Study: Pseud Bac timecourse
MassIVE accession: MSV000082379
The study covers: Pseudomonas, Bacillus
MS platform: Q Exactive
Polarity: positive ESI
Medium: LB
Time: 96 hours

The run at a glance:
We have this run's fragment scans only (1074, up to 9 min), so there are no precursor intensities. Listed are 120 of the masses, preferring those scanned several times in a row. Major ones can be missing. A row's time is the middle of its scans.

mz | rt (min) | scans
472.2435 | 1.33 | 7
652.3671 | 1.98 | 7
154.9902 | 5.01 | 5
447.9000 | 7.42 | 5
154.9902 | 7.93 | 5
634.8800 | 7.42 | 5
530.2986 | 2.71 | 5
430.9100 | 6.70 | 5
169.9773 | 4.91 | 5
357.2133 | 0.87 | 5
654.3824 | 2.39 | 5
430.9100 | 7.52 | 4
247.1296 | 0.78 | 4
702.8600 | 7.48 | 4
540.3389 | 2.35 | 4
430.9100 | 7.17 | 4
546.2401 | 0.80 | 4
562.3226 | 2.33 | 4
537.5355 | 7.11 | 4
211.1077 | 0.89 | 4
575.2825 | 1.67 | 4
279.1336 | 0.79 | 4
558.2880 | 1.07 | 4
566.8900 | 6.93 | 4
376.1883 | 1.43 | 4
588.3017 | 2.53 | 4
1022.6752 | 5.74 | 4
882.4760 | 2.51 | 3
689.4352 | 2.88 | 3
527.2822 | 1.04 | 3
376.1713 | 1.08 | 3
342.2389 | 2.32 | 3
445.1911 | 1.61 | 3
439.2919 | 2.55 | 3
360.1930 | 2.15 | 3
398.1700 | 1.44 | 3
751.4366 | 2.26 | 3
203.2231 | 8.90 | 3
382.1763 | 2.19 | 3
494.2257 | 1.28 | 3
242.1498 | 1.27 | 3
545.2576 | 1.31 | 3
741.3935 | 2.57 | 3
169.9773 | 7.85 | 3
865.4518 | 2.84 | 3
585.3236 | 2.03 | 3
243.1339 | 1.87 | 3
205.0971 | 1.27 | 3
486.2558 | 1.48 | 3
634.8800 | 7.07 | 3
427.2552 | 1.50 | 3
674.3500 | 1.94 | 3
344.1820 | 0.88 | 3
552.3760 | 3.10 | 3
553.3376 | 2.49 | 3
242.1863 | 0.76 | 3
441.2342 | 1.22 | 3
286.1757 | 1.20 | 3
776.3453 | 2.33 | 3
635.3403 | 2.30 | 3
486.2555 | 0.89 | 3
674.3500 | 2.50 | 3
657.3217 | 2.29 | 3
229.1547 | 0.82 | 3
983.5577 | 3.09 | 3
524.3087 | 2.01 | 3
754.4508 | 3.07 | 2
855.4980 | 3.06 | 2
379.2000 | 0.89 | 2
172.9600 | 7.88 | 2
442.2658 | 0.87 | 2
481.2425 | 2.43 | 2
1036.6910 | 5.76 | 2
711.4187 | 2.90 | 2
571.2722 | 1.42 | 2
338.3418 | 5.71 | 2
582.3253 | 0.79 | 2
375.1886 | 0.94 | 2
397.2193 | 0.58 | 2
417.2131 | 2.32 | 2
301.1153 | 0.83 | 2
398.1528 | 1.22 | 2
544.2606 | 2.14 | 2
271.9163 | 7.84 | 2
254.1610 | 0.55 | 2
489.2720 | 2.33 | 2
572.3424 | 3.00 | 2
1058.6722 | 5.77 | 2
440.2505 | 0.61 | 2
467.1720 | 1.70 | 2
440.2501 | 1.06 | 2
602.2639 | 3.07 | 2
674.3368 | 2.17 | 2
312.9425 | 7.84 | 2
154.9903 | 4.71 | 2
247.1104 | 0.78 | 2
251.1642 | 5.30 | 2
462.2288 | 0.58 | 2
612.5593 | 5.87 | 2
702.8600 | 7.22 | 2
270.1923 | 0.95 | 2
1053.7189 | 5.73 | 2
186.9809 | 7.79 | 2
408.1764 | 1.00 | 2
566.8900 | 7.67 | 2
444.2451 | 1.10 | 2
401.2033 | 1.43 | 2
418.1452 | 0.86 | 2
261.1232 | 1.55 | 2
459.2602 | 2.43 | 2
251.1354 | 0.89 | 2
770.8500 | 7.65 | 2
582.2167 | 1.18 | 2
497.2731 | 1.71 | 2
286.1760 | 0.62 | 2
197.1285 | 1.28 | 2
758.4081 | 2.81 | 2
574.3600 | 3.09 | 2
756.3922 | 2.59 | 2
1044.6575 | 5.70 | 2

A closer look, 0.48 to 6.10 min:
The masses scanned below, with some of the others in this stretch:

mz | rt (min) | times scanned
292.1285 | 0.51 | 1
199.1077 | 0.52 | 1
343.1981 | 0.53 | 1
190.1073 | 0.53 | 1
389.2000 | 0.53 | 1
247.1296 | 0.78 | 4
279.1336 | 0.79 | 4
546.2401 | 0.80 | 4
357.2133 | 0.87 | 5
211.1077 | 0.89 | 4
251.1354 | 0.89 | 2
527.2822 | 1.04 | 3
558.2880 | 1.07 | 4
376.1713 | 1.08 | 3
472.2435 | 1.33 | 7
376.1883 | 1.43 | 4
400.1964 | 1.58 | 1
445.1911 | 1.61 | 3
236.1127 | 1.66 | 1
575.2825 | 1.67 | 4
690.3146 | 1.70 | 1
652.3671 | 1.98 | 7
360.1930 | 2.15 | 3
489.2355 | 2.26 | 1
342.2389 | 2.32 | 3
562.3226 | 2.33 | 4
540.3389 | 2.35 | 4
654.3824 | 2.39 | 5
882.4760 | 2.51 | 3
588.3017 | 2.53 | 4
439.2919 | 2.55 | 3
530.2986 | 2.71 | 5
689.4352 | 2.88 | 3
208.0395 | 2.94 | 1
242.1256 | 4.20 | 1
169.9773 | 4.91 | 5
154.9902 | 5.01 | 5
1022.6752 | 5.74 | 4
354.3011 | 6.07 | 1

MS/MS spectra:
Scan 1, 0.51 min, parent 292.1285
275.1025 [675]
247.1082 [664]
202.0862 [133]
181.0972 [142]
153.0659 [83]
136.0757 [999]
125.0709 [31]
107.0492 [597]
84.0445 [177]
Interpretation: Composition C14H18N3O4+; not identified further. (p = 1.00). Likely class: Carboxylic acids and derivatives.
Candidates for C14H17N3O4 [M+H]+, with the chance of each:
- NC(=O)CCC1NC(=O)C(Cc2ccc(O)cc2)NC1=O (in silico) 12%
- none of these 88%

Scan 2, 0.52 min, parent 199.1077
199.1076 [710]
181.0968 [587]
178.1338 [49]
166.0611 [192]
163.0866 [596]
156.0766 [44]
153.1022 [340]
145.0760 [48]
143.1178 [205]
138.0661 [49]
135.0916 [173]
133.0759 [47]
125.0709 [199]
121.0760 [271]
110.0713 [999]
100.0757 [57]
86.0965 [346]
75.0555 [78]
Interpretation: Composition C9H15N2O3+; not identified further. This ion alone may not settle the call. (p = 0.94)

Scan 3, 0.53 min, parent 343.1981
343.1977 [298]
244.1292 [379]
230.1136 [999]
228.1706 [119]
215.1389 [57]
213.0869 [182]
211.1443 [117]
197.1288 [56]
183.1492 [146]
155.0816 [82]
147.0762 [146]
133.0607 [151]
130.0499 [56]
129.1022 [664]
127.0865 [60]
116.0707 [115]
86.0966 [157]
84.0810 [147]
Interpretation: Likely formula C15H26N4O5 ([M+H]+, ion C15H27N4O5+). (p = 1.00)

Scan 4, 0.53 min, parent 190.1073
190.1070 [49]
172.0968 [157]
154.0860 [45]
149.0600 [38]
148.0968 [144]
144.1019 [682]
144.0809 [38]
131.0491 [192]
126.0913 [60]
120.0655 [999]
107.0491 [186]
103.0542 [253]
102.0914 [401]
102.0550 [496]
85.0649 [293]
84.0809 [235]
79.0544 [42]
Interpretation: Composition C8H16NO4+; not identified further. (p = 1.00) Likely class: Carboxylic acids and derivatives.

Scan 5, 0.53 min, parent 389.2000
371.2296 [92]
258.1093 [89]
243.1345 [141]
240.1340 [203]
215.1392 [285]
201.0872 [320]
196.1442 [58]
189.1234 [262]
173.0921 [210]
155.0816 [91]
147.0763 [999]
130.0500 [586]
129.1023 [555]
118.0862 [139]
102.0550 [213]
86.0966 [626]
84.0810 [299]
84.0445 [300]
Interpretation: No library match. No confident formula. Small ions: 147.0763 C5H11N2O3+, 130.0500 C5H8NO3+, 129.1023 C6H13N2O+, 86.0966 C5H12N+, 84.0445 C4H6NO+.

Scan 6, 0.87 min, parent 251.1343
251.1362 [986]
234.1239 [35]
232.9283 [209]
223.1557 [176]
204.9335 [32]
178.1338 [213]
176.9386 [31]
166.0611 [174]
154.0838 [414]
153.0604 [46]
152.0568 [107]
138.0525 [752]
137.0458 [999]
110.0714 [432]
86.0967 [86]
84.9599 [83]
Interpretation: Tentative composition C8H19N4O5+. Possibly formed in the source. (p = 0.72)

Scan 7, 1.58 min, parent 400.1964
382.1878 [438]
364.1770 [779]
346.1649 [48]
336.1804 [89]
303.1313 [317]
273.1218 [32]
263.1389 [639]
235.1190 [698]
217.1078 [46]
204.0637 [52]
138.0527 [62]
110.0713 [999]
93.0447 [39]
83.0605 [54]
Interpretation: [M+H]+ of C20H25N5O4; probably NC(Cc1cnc[nH]1)C(=O)N1CCCC1C(=O)NC(Cc1ccccc1)C(=O)O or a near isomer. (p = 0.75)

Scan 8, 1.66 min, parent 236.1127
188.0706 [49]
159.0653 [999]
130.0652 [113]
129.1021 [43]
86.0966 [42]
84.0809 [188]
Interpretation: [M+NH4]+ of C9H14O6, probably triacetin, CC(=O)OCC(COC(C)=O)OC(C)=O. (p = 0.79).
Candidates for C9H14O6 [M+NH4]+, with the chance of each:
- triacetin, CC(=O)OCC(COC(C)=O)OC(C)=O 79%
- 1,1-diacetyloxypropan-2-yl acetate, CC(=O)OC(C)C(OC(C)=O)OC(C)=O 10%
- none of these 11%

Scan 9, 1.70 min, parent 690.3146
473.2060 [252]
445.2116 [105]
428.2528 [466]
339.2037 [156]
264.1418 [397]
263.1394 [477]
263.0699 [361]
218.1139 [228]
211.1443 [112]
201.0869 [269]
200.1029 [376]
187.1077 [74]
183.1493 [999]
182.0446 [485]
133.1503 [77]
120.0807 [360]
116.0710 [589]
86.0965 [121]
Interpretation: Likely formula C28H47N7O11S ([M+H]+, ion C28H48N7O11S+). A better scan would help confirm this. (p = 0.77)

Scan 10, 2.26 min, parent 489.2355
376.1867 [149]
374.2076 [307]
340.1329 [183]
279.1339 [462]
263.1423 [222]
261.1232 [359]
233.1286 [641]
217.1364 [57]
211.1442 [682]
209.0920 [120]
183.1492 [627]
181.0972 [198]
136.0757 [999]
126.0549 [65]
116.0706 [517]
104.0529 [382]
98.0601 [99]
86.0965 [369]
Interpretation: Tentative composition C21H37N4O7S+. A better scan would help confirm this. (p = 0.60)

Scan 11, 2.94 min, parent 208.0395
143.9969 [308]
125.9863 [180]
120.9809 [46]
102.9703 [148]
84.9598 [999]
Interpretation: Probably not a sample metabolite as such: calcium adduct ion, CaC7H10N3O2+. (p = 0.80)

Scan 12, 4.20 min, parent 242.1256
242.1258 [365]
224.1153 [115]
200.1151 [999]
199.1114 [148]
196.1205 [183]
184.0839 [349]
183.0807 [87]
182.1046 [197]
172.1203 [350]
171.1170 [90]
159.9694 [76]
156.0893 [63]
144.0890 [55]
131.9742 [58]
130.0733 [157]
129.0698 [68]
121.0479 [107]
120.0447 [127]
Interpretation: Tentative composition C16H17O2+. What was isolated is the M+1 isotope of that ion.

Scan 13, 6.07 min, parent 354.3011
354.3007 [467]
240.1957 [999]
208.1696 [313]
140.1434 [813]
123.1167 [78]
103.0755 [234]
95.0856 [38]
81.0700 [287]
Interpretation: Likely formula C21H39NO3 ([M+H]+, ion C21H40NO3+). (p = 0.77)

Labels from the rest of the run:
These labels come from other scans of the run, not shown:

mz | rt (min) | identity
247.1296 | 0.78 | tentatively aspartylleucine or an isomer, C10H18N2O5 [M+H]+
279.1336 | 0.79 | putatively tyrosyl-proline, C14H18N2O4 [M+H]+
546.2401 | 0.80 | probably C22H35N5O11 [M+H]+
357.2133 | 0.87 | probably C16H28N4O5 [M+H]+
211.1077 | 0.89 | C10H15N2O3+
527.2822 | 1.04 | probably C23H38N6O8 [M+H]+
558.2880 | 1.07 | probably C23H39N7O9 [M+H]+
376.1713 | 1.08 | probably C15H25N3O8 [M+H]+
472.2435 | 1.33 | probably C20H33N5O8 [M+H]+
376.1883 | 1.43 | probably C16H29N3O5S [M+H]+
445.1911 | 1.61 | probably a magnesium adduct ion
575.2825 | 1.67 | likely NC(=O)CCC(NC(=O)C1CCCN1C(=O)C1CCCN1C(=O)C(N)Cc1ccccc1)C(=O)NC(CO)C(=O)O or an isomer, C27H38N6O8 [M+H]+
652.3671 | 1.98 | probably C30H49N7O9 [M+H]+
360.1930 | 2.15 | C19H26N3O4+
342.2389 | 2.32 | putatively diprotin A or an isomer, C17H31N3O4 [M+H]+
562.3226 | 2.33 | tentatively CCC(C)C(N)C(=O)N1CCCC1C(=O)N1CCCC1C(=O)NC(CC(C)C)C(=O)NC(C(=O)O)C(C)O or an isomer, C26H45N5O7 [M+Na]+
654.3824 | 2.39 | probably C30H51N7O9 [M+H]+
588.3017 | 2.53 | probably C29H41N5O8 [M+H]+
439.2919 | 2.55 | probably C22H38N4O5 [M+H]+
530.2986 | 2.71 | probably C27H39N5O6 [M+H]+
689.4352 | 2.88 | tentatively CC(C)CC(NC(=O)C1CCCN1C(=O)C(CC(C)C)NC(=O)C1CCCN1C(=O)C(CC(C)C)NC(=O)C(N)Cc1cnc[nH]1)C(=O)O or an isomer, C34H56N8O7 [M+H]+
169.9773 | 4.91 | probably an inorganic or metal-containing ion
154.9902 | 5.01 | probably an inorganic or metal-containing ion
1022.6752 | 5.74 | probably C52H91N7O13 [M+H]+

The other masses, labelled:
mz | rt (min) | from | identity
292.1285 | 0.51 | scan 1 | C14H18N3O4+
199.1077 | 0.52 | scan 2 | probably C9H15N2O3+
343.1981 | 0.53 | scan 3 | probably C15H26N4O5 [M+H]+
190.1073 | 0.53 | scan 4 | C8H16NO4+
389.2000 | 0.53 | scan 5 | unassigned
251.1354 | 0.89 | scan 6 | tentatively C8H19N4O5+
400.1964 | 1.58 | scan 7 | likely NC(Cc1cnc[nH]1)C(=O)N1CCCC1C(=O)NC(Cc1ccccc1)C(=O)O or an isomer, C20H25N5O4 [M+H]+
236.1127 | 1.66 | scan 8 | likely triacetin, C9H14O6 [M+NH4]+
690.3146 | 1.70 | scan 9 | probably C28H47N7O11S [M+H]+
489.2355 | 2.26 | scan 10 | tentatively C21H37N4O7S+
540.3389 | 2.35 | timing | probably [M+H]+ of the molecule that gives 562.3226 (C26H45N5O7)
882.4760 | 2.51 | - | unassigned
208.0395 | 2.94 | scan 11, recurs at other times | probably a calcium adduct ion (perhaps background, or a peak's tail)
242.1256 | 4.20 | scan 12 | perhaps an isotope peak of C16H17O2+
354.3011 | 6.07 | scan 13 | probably C21H39NO3 [M+H]+

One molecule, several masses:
- At 2.33 min, 2 masses probably come from one molecule, tentatively CCC(C)C(N)C(=O)N1CCCC1C(=O)N1CCCC1C(=O)NC(CC(C)C)C(=O)NC(C(=O)O)C(C)O or an isomer (C26H45N5O7): 562.3226 [M+Na]+ and 540.3389 [M+H]+.